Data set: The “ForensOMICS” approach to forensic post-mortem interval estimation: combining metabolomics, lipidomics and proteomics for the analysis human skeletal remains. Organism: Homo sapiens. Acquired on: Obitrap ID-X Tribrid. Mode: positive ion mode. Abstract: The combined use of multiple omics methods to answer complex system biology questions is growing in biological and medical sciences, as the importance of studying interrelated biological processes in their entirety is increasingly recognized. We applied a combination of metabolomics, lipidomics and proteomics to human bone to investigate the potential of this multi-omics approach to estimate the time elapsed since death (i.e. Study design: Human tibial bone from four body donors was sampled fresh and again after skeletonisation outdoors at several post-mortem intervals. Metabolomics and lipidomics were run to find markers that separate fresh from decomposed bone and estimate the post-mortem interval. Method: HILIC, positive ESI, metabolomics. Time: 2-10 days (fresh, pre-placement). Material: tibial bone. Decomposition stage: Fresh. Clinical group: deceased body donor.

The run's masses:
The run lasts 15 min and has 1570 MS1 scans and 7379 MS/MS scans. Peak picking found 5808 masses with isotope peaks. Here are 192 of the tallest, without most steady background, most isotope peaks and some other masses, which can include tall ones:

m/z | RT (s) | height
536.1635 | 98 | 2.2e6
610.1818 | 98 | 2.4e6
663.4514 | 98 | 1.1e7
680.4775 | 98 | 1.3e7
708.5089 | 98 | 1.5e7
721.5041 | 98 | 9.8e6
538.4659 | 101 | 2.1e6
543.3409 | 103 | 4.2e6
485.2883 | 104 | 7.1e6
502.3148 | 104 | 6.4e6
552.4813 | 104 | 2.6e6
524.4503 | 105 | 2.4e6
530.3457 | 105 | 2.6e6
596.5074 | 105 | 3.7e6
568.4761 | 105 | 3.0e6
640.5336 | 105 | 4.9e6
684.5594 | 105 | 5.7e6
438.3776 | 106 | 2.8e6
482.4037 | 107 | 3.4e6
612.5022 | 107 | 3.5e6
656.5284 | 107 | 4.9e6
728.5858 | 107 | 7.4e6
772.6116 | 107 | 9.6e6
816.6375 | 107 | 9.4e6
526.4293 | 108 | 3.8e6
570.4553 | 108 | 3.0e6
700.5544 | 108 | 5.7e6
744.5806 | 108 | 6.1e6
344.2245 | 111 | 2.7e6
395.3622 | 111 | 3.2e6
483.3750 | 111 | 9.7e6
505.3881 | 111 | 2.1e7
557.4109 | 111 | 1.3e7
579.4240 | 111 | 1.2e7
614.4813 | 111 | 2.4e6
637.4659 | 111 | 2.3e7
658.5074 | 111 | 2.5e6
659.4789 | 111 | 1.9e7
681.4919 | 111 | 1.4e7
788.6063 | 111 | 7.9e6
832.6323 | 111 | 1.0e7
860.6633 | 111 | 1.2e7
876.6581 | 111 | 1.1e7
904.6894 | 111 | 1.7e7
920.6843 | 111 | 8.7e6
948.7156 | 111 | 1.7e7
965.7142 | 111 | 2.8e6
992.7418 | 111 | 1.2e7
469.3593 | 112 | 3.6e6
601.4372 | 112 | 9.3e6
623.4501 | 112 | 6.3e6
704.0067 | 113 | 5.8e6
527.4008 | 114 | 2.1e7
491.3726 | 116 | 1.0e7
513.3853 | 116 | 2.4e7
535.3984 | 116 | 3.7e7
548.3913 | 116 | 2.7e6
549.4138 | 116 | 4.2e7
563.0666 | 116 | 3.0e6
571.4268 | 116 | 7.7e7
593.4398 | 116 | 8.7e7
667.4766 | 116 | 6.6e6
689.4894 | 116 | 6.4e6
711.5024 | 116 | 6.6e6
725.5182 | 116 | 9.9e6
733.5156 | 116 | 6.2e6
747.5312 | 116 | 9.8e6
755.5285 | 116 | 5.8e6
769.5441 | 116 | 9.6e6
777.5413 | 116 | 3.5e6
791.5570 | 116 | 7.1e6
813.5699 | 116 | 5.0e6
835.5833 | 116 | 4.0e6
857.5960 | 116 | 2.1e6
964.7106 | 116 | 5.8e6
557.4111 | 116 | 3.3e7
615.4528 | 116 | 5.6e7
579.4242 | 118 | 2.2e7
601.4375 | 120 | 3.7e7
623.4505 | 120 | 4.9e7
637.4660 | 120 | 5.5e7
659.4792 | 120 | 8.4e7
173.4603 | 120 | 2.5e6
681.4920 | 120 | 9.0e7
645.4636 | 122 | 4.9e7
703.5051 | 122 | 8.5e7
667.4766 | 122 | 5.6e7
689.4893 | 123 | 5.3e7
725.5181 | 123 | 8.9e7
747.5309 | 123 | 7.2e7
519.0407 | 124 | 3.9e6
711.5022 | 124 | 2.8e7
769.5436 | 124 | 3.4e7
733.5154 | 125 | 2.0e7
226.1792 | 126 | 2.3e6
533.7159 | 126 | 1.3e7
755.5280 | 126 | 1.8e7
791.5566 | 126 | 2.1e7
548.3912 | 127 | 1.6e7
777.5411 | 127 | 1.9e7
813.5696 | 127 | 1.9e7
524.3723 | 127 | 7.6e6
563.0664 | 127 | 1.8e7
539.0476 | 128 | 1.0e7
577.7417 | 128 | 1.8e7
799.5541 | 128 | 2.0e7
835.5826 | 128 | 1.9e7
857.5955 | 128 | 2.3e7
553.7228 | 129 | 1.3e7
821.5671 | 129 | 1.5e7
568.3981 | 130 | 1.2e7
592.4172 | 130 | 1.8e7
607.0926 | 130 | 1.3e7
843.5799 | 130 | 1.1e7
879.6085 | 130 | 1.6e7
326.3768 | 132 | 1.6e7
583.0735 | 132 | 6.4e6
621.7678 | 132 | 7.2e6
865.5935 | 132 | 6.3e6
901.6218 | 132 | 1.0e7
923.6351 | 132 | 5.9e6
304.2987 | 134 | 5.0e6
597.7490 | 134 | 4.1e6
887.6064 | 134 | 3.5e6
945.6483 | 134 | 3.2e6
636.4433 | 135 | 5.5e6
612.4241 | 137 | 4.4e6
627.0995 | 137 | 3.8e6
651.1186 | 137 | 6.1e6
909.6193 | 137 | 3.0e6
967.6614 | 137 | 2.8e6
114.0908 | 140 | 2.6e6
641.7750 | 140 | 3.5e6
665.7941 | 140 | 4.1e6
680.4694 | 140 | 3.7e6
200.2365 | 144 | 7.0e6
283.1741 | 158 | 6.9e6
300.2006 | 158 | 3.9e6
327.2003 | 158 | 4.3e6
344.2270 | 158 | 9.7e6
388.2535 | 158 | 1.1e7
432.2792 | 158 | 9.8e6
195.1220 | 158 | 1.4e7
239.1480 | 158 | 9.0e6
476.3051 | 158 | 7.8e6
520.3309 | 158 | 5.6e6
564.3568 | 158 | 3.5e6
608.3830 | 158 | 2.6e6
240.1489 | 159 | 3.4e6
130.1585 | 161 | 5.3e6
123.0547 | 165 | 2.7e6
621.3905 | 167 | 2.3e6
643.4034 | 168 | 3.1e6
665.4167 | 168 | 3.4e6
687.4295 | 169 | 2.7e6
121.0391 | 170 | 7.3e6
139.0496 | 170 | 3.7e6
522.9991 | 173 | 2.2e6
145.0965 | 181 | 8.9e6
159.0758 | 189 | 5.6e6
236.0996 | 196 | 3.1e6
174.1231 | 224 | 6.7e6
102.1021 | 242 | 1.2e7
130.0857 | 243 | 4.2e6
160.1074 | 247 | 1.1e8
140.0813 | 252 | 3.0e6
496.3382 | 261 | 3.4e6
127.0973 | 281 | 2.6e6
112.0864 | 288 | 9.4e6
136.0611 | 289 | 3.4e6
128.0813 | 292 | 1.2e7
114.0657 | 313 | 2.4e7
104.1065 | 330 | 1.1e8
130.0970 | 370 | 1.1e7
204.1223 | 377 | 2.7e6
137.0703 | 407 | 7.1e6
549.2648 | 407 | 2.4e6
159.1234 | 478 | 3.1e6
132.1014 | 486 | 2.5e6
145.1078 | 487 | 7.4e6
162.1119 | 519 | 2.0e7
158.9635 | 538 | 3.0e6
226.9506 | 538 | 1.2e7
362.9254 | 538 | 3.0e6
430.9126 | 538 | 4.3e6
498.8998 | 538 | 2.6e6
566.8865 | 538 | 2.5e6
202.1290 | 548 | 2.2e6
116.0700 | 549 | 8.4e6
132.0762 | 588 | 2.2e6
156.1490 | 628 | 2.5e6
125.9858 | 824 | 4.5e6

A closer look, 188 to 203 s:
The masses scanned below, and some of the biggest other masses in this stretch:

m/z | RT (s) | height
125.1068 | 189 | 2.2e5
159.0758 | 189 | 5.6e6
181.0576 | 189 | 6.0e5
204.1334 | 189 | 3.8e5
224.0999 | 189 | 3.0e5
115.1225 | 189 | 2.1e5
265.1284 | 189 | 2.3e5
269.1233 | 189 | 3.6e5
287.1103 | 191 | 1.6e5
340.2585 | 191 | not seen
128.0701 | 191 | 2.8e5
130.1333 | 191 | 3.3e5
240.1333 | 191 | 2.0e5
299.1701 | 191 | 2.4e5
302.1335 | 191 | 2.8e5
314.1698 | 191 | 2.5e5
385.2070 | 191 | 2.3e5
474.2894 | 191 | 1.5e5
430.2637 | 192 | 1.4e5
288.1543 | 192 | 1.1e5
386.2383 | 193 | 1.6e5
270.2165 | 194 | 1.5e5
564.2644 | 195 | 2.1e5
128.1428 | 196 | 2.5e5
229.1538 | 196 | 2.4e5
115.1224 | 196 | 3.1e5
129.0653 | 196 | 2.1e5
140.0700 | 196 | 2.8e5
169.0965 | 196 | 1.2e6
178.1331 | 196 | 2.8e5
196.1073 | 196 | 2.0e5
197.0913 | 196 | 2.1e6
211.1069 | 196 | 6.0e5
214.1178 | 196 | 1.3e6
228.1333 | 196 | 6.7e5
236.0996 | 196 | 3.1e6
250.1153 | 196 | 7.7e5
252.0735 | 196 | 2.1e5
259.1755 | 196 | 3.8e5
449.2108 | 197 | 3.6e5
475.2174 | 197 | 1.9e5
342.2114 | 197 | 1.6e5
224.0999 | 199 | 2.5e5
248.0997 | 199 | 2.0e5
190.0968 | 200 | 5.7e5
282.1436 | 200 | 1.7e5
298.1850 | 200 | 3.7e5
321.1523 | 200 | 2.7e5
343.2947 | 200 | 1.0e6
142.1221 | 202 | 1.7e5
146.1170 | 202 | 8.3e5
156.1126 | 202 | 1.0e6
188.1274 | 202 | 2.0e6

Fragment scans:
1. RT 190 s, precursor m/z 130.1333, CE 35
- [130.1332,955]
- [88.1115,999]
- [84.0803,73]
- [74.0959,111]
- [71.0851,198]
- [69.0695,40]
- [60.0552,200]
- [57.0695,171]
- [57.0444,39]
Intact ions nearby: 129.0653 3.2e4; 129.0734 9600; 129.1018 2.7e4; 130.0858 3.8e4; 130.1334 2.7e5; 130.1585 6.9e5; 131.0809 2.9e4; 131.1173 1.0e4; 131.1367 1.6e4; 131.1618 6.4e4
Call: Likely formula C6H15N3 ([M+H]+, ion C6H16N3+). Confidence 0.99. Likely class: Organonitrogen compounds.
Structure candidates for C6H15N3 [M+H]+, most likely first: 2-pentylguanidine, CCCCCN=C(N)N (6%); 2-(3-methylbutyl)guanidine, CC(C)CCN=C(N)N (5%); other (89%)
Peak formulas, by exact mass: m/z 130.1332 precursor; m/z 88.1115 C5H14N+ (loss of CH2N2); m/z 84.0803 C5H10N+ (loss of CH6N2); m/z 74.0959 C4H12N+ (loss of C2H4N2); m/z 71.0851 C5H11+ (loss of CH5N3); m/z 69.0695 C5H9+ (loss of CH7N3); m/z 57.0695 C4H9+ (loss of C2H7N3)

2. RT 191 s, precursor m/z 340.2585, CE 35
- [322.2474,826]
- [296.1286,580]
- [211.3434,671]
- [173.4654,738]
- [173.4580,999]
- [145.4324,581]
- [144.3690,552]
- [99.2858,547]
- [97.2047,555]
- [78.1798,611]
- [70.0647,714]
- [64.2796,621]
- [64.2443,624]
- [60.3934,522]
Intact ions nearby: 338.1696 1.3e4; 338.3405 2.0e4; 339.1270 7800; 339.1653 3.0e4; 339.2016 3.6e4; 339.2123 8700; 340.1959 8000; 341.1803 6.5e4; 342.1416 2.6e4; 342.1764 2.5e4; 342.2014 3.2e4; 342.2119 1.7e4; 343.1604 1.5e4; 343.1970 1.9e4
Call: Composition C18H34N3O3+; not identified further. Some main peaks are unassigned, so the spectrum may be mixed.

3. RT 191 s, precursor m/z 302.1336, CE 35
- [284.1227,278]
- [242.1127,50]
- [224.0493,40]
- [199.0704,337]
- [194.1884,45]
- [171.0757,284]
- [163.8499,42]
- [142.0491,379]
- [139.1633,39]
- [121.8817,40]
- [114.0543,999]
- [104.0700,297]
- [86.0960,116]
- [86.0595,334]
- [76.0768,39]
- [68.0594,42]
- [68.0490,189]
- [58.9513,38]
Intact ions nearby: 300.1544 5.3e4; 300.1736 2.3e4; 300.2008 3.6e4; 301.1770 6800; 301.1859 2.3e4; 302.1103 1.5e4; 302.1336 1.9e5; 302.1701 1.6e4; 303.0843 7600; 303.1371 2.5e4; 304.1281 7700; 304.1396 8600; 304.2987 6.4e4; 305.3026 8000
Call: Likely formula C12H19N3O6 ([M+H]+, ion C12H20N3O6+). Confidence 0.77. Likely class: Carboxylic acids and derivatives.
Peak formulas, by exact mass: m/z 284.1227 C12H18N3O5+ (loss of H2O); m/z 242.1127 C10H16N3O4+ (loss of C2H4O2); m/z 199.0704 C8H11N2O4+ (loss of C4H9NO2); m/z 171.0757 C7H11N2O3+ (loss of C5H9NO3); m/z 142.0491 C6H8NO3+ (loss of C6H12N2O3); m/z 114.0543 C5H8NO2+ (loss of C7H12N2O4); m/z 104.0700 C4H10NO2+ (loss of C8H10N2O4); m/z 86.0960 C5H12N+; m/z 86.0595 C4H8NO+; m/z 68.0490 C4H6N+

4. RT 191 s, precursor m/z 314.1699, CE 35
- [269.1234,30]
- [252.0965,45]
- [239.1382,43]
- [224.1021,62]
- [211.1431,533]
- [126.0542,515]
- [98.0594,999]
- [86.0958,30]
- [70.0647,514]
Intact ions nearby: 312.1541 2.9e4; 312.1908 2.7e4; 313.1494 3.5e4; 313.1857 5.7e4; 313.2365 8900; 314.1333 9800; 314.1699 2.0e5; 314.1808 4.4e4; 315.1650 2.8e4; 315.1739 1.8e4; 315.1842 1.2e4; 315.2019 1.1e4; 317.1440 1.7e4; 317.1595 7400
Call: Likely formula C14H23N3O5 ([M+H]+, ion C14H24N3O5+). Confidence 0.98.
Structure candidates for C14H23N3O5 [M+H]+, most likely first: CC(C)CC(NC(=O)C1CCCN1C=O)C(=O)NCC(=O)O (in silico) (8%); CCC(C)C(NC(=O)C1CCCN1C=O)C(=O)NCC(=O)O (in silico) (8%); other (84%)
Peak formulas, by exact mass: m/z 252.0965 C11H14N3O4+; m/z 239.1382 C12H19N2O3+ (loss of C2H5NO2); m/z 224.1021 C10H14N3O3+ (loss of C4H10O2); m/z 211.1431 C11H19N2O2+ (loss of C3H5NO3); m/z 126.0542 C6H8NO2+ (loss of C8H16N2O3); m/z 98.0594 C5H8NO+; m/z 70.0647 C4H8N+

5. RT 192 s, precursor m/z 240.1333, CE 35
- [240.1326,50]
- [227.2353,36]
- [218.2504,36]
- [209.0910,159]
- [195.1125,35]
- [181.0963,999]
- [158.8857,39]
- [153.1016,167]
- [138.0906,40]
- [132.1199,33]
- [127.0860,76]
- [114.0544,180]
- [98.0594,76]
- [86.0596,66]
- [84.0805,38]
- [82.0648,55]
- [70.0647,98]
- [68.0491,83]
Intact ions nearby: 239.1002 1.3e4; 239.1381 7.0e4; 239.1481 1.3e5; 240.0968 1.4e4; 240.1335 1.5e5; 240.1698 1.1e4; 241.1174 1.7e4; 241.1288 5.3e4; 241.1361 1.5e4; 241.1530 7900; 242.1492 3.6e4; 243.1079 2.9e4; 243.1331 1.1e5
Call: Likely formula C11H17N3O3 ([M+H]+, ion C11H18N3O3+). Confidence 0.92. Likely class: Carboxylic acids and derivatives.
Peak formulas, by exact mass: m/z 240.1326 precursor; m/z 209.0910 C10H13N2O3+ (loss of CH5N); m/z 181.0963 C9H13N2O2+ (loss of C2H5NO); m/z 153.1016 C8H13N2O+ (loss of C3H5NO2); m/z 127.0860 C6H11N2O+ (loss of C5H7NO2); m/z 114.0544 C5H8NO2+ (loss of C6H10N2O); m/z 98.0594 C5H8NO+ (loss of C6H10N2O2); m/z 86.0596 C4H8NO+ (loss of C7H10N2O2); m/z 82.0648 C5H8N+ (loss of C6H10N2O3); m/z 70.0647 C4H8N+ (loss of C7H10N2O3); m/z 68.0491 C4H6N+ (loss of C7H12N2O3)

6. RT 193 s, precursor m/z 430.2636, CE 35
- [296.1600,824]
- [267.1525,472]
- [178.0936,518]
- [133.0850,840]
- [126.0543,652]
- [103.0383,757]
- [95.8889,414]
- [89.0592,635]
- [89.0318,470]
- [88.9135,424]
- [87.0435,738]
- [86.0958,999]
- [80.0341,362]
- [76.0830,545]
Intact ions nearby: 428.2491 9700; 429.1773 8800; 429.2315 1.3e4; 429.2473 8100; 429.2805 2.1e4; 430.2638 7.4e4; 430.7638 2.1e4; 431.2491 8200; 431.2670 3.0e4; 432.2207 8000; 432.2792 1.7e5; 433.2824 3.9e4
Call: Composition C18H40NO10+; not identified further. This scan alone may not settle the call. Confidence 0.95.
Peak formulas, by exact mass: m/z 296.1600 C16H24O5+•; m/z 133.0850 C6H13O3+; m/z 103.0383 C4H7O3+; m/z 89.0592 C4H9O2+; m/z 87.0435 C4H7O2+

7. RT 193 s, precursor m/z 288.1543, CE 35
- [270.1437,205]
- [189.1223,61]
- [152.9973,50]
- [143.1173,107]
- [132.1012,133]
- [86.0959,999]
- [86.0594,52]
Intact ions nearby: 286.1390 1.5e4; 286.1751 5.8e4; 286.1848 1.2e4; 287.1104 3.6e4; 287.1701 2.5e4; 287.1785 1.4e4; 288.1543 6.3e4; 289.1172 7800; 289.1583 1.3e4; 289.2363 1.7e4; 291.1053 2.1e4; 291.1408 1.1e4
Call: Likely formula C12H21N3O5 ([M+H]+, ion C12H22N3O5+). Confidence 0.99. Likely class: Carboxylic acids and derivatives.
Peak formulas, by exact mass: m/z 270.1437 C12H20N3O4+ (loss of H2O); m/z 189.1223 C8H17N2O3+ (loss of C4H5NO2); m/z 143.1173 C7H15N2O+ (loss of C5H7NO4); m/z 132.1012 C6H14NO2+ (loss of C6H8N2O3); m/z 86.0959 C5H12N+; m/z 86.0594 C4H8NO+

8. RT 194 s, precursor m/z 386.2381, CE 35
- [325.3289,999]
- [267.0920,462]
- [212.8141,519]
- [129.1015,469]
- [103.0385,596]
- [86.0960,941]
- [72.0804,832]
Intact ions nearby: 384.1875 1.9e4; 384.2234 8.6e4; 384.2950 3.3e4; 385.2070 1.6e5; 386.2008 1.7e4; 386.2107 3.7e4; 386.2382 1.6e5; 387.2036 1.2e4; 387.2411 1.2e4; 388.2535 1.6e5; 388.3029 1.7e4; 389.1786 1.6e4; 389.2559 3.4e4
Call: Composition C16H36NO9+; not identified further. This scan alone may not settle the call. Some main peaks are unassigned, so the spectrum may be mixed.

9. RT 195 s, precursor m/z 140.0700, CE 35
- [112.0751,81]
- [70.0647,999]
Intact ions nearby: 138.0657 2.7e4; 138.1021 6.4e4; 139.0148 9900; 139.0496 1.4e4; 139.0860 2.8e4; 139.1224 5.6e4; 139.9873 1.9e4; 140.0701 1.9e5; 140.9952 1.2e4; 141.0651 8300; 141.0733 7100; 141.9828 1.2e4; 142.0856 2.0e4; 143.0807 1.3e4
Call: Composition C7H10NO2+; not identified further. May be an in-source fragment. Confidence 1.00.
Peak formulas, by exact mass: m/z 112.0751 C6H10NO+ (loss of CO); m/z 70.0647 C4H8N+ (loss of C3H2O2)

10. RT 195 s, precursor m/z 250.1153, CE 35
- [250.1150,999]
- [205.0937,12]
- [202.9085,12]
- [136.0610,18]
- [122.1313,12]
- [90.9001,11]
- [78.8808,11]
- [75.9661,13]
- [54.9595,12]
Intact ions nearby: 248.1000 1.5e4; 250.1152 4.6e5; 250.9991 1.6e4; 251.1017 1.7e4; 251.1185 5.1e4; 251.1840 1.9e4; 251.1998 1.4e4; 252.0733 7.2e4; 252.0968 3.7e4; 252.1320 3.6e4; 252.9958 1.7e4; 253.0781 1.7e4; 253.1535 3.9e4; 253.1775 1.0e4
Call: Composition C10H17N3NaO3+; not identified further. This ion alone may not settle the call.

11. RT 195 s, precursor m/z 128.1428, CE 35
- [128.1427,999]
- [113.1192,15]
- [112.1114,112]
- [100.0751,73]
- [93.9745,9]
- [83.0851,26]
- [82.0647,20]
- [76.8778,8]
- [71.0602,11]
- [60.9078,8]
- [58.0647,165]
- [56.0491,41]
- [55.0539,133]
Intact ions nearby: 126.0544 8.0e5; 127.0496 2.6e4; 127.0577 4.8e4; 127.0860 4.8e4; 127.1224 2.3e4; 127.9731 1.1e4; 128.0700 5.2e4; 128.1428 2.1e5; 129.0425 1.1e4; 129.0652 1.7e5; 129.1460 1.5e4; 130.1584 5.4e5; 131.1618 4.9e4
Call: Composition C8H18N+; not identified further. Confidence 1.00.
Peak formulas, by exact mass: m/z 128.1427 precursor; m/z 112.1114 C7H14N+ (loss of CH4); m/z 83.0851 C6H11+ (loss of C2H7N); m/z 58.0647 C3H8N+ (loss of C5H10); m/z 56.0491 C3H6N+ (loss of C5H12); m/z 55.0539 C4H7+ (loss of C4H11N)

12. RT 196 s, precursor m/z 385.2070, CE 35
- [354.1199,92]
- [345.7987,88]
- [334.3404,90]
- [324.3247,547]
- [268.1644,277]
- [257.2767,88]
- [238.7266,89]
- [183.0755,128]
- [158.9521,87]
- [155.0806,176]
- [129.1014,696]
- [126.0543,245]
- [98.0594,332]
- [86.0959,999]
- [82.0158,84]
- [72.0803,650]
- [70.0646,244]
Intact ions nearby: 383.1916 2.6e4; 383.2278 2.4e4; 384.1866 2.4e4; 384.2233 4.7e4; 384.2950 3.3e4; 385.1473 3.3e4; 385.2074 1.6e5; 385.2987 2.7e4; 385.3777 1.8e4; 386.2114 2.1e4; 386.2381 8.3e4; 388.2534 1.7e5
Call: Likely formula C17H28N4O6 ([M+H]+, ion C17H29N4O6+). This ion alone may not settle the call. Confidence 0.73.
Peak formulas, by exact mass: m/z 268.1644 C13H22N3O3+ (loss of C4H7NO3); m/z 183.0755 C8H11N2O3+; m/z 155.0806 C7H11N2O2+; m/z 129.1014 C6H13N2O+; m/z 126.0543 C6H8NO2+; m/z 98.0594 C5H8NO+; m/z 86.0959 C5H12N+; m/z 72.0803 C4H10N+; m/z 70.0646 C4H8N+

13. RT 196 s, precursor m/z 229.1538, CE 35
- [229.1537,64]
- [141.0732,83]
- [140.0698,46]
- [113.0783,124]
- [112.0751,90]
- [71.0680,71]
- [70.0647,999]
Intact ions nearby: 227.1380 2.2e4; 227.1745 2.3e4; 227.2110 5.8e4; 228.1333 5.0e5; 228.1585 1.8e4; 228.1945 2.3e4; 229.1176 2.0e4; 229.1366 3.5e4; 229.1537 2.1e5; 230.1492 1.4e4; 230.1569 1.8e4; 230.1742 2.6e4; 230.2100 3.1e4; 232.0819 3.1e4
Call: Composition C11H21N2O3+; not identified further. Confidence 0.91. Likely class: Carboxylic acids and derivatives.
Structure candidates for C11H20N2O3 [M+H]+, most likely first: Pro-ile, CCC(C)C(NC(=O)C1CCCN1)C(=O)O (25%); other (75%)
Peak formulas, by exact mass: m/z 229.1537 precursor; m/z 140.0698 C7H10NO2+ (loss of C4H11NO); m/z 112.0751 C6H10NO+ (loss of C5H11NO2); m/z 70.0647 C4H8N+ (loss of C7H13NO3)

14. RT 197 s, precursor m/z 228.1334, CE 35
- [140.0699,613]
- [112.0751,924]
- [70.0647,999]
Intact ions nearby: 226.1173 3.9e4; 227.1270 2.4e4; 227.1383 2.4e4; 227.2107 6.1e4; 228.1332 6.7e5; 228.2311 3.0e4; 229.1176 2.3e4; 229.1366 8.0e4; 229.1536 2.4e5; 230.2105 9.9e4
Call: Likely formula C10H17N3O3 ([M+H]+, ion C10H18N3O3+). Confidence 0.98. Likely class: Carboxylic acids and derivatives.
Structure candidates for C10H17N3O3 [M+H]+, most likely first: CC(=O)N1CCCC1C(=O)NC(C)C(N)=O (in silico) (16%); other (84%)
Peak formulas, by exact mass: m/z 140.0699 C7H10NO2+ (loss of C3H8N2O); m/z 112.0751 C6H10NO+ (loss of C4H8N2O2); m/z 70.0647 C4H8N+ (loss of C6H10N2O3)

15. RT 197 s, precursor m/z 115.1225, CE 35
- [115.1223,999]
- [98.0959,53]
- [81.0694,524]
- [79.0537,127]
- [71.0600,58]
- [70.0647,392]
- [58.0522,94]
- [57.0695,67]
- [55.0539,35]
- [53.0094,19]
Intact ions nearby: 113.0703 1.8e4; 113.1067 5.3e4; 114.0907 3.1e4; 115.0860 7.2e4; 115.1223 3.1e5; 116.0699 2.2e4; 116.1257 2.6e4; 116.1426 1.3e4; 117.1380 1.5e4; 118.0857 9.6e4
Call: Likely formula C6H14N2 ([M+H]+, ion C6H15N2+). Confidence 0.96.
Structure candidates for C6H14N2 [M+H]+, most likely first: hexanimidamide, CCCCCC(=N)N (23%); 4-methylpentanimidamide, CC(C)CCC(=N)N (5%); other (72%)
Peak formulas, by exact mass: m/z 115.1223 precursor; m/z 98.0959 C6H12N+ (loss of NH3); m/z 71.0600 C3H7N2+ (loss of C3H8); m/z 70.0647 C4H8N+ (loss of C2H7N); m/z 57.0695 C4H9+ (loss of C2H6N2); m/z 55.0539 C4H7+ (loss of C2H8N2)

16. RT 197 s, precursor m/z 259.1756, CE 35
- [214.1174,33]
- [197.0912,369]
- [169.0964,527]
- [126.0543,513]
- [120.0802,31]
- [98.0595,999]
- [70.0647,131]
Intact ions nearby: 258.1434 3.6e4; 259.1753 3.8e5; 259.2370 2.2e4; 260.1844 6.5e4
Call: Tentative composition C11H23N4O3+. Confidence 0.77. Likely class: Carboxylic acids and derivatives.
Peak formulas, by exact mass: m/z 169.0964 C8H13N2O2+ (loss of C3H10N2O); m/z 126.0543 C6H8NO2+ (loss of C5H15N3O); m/z 98.0595 C5H8NO+ (loss of C6H15N3O2); m/z 70.0647 C4H8N+ (loss of C7H15N3O3)

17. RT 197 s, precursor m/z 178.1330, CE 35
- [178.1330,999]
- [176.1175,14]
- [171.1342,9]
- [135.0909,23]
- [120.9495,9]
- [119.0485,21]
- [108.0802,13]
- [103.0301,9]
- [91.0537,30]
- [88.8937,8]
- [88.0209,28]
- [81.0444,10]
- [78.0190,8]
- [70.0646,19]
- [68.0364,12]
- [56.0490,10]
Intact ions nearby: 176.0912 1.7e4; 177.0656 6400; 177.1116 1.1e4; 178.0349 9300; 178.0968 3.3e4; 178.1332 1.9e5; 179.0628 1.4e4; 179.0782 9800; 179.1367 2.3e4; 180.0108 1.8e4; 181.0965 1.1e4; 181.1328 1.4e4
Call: Composition C10H16N3+; not identified further. Confidence 0.93.
Structure candidates for C10H15N3 [M+H]+, most likely first: Bethanidine, CN=C(NC)NCc1ccccc1 (29%); C=C1NC(CC)=NC(C)=C1N=CC (6%); N-ethenyl-4-(3-methylbutan-2-ylidene)-1H-pyrazol-5-imine, C=CN=C1NN=CC1=C(C)C(C)C (5%); other (60%)
Peak formulas, by exact mass: m/z 178.1330 precursor; m/z 135.0909 C8H11N2+ (loss of C2H5N); m/z 108.0802 C7H10N+ (loss of C3H6N2); m/z 91.0537 C7H7+ (loss of C3H9N3); m/z 81.0444 C4H5N2+ (loss of C6H11N); m/z 70.0646 C4H8N+ (loss of C6H8N2); m/z 56.0490 C3H6N+ (loss of C7H10N2)

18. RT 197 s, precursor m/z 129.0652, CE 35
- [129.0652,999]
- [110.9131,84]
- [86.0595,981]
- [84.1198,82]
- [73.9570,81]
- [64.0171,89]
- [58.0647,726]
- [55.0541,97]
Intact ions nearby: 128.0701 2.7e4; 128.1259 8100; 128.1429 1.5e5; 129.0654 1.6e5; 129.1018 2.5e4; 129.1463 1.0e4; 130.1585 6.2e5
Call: Tentatively 5,6-dihydro thymine, CC1CNC(=O)NC1=O (C5H8N2O2, [M+H]+). Confidence 0.53.
Structure candidates, most likely first: 5,6-dihydro thymine, CC1CNC(=O)NC1=O as [M+H]+ (53%); beta-Ureidoisobutyric acid, CC(CNC(N)=O)C(=O)O as [M+H-H2O]+ (3%); other (44%)
Peak formulas, by exact mass: m/z 129.0652 precursor; m/z 86.0595 C4H8NO+ (loss of HNCO); m/z 64.0171 C4H2N+; m/z 58.0647 C3H8N+ (loss of C2HNO2); m/z 55.0541 C4H7+ (loss of CH2N2O2)

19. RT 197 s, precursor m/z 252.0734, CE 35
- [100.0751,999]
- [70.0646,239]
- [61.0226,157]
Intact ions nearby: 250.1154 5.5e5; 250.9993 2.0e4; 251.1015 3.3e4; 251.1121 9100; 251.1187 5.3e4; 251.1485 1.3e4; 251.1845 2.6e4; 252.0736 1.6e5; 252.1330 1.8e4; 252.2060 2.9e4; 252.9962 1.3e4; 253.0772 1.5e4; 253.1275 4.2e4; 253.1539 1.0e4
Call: Likely formula C9H15N3O3 ([M+K]+, ion C9H15KN3O3+). Confidence 0.85. Likely class: Carboxylic acids and derivatives. This ion alone may not settle the call.
Peak formulas, by exact mass: m/z 100.0751 C5H10NO+ (loss of C4H5KN2O2); m/z 70.0646 C4H8N+ (loss of C5H7KN2O3)

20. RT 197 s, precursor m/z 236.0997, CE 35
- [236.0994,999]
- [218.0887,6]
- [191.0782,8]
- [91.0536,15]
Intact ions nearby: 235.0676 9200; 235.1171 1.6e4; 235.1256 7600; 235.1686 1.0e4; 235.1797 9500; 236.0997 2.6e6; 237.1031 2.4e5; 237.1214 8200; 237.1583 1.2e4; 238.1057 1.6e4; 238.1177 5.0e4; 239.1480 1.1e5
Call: Appears at about the same time as scan 19, and the two masses fit one molecule, C9H15N3O3, as [M+K]+ there and [M+Na]+ here. So this ion is probably C9H15N3NaO3+.
Structure candidates for C9H15N3O3 [M+Na]+, most likely first: N#CCCCNC(CCC(N)=O)C(=O)O (in silico) (7%); CCC(C(N)=O)N1CC(C(N)=O)CC1=O (4%); other (89%)
Peak formulas, by exact mass: m/z 236.0994 precursor; m/z 218.0887 C9H13N3NaO2+ (loss of H2O); m/z 191.0782 C8H12N2NaO2+ (loss of CH3NO); m/z 91.0536 C7H7+ (loss of C2H8N3NaO3)

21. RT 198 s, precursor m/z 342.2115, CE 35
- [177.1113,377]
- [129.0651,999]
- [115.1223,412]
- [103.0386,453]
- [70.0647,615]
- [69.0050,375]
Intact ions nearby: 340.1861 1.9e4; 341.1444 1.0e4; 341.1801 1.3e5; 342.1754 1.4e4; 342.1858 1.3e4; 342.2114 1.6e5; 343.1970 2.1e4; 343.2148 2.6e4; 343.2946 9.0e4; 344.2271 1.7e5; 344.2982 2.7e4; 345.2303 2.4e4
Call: Tentative composition C14H32NO8+. This scan alone may not settle the call. Some main peaks are unassigned, so the spectrum may be mixed.

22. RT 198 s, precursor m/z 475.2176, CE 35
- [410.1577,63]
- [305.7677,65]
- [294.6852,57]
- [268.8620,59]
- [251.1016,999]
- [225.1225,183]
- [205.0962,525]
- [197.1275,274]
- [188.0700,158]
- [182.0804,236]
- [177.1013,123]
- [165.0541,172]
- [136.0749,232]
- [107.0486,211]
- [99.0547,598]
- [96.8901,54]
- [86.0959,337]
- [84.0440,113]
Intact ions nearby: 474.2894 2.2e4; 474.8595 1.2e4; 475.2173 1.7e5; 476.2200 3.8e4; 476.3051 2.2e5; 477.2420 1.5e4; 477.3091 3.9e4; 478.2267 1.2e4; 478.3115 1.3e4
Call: Likely formula C23H30N4O7 ([M+H]+, ion C23H31N4O7+). Confidence 0.71.
Peak formulas, by exact mass: m/z 251.1016 C12H15N2O4+; m/z 225.1225 C11H17N2O3+; m/z 205.0962 C11H13N2O2+; m/z 197.1275 C10H17N2O2+; m/z 188.0700 C11H10NO2+; m/z 182.0804 C9H12NO3+; m/z 177.1013 C10H13N2O+; m/z 165.0541 C9H9O3+; m/z 136.0749 C8H10NO+; m/z 107.0486 C7H7O+; m/z 99.0547 C4H7N2O+; m/z 86.0959 C5H12N+; m/z 84.0440 C4H6NO+

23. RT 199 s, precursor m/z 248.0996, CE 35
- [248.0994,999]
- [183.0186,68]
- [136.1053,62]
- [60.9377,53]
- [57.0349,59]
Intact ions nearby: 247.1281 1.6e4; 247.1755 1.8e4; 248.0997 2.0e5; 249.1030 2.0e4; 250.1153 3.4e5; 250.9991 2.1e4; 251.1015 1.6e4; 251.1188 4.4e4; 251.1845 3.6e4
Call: Composition C10H15N3NaO3+; not identified further. This ion alone may not settle the call.

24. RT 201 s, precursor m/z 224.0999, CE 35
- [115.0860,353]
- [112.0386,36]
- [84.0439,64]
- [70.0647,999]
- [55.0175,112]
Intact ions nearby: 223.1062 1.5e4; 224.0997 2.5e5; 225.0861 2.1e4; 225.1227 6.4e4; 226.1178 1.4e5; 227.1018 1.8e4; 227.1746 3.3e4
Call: Composition C8H15N3NaO3+; not identified further. This ion alone may not settle the call. Confidence 0.93.
Peak formulas, by exact mass: m/z 115.0860 C5H11N2O+ (loss of C3H4NNaO2); m/z 84.0439 C4H6NO+ (loss of C4H9N2NaO2); m/z 70.0647 C4H8N+ (loss of C4H7N2NaO3); m/z 55.0175 C3H3O+ (loss of C5H12N3NaO2)

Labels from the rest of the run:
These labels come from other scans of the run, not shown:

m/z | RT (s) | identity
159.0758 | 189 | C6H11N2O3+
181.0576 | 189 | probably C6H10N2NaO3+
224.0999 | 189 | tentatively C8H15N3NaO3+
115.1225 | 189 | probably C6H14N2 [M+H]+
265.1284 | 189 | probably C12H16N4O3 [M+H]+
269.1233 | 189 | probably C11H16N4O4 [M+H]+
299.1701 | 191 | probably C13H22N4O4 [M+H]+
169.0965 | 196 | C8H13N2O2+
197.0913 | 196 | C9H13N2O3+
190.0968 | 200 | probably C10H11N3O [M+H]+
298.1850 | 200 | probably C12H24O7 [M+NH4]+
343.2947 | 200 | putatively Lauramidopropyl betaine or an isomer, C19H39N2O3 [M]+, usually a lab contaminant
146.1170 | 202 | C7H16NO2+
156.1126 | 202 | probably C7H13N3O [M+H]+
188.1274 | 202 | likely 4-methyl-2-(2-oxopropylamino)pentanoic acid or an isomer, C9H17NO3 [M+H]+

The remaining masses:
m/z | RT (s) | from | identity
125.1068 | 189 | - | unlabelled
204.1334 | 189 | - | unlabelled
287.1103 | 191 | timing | probably [M+Na]+ of the molecule that gives 265.1284 (C12H16N4O3)
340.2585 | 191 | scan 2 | probably C18H34N3O3+ (the spectrum may be mixed) (not in the survey scan, so doubtful)
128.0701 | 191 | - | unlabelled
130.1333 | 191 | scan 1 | probably C6H15N3 [M+H]+
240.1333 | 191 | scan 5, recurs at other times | probably C11H17N3O3 [M+H]+ (perhaps background, or a peak's tail)
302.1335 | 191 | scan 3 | probably C12H19N3O6 [M+H]+
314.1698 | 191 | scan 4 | probably C14H23N3O5 [M+H]+
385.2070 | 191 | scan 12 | probably C17H28N4O6 [M+H]+
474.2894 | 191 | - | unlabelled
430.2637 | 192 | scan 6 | probably C18H40NO10+
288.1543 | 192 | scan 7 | probably C12H21N3O5 [M+H]+
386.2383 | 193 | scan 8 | probably C16H36NO9+ (the spectrum may be mixed)
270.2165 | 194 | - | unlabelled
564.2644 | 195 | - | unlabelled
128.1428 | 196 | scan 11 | C8H18N+
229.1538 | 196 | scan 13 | C11H21N2O3+
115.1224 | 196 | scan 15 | probably C6H14N2 [M+H]+
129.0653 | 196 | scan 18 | tentatively 5,6-dihydro thymine, C5H8N2O2 [M+H]+
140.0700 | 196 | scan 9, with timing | C7H10NO2+, probably an in-source fragment of the molecule that gives 228.1333 (C10H17N3O3)
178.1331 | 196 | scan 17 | C10H16N3+
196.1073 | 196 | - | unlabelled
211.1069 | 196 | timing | probably [M+H-NH3]+ of the molecule that gives 228.1333 (C10H17N3O3)
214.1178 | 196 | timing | probably [M+H]+ of the molecule that gives 252.0735 (C9H15N3O3)
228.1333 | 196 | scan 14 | probably C10H17N3O3 [M+H]+
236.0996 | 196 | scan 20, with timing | probably [M+Na]+ of the molecule that gives 252.0735 (C9H15N3O3)
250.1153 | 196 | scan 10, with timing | probably [M+Na]+ of the molecule that gives 228.1333 (C10H17N3O3)
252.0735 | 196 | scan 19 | probably C9H15N3O3 [M+K]+
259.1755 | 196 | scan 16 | tentatively C11H23N4O3+
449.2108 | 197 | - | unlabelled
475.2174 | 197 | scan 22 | probably C23H30N4O7 [M+H]+
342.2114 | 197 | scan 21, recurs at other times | tentatively C14H32NO8+ (the spectrum may be mixed) (perhaps background, or a peak's tail)
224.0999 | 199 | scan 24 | probably C8H15N3NaO3+
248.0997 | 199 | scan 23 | probably C10H15N3NaO3+
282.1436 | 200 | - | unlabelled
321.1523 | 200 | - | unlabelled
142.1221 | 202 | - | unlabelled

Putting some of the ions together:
- At 189 s, 2 masses probably come from one molecule, C12H16N4O3: 265.1284 [M+H]+ and 287.1103 [M+Na]+.
- At 196 s, 4 masses probably come from one molecule, C10H17N3O3: 228.1333 [M+H]+, 250.1153 [M+Na]+, 211.1069 [M+H-NH3]+ and 140.0700 fragment.
- At 196 s, 3 masses probably come from one molecule, C9H15N3O3: 252.0735 [M+K]+, 214.1178 [M+H]+ and 236.0996 [M+Na]+.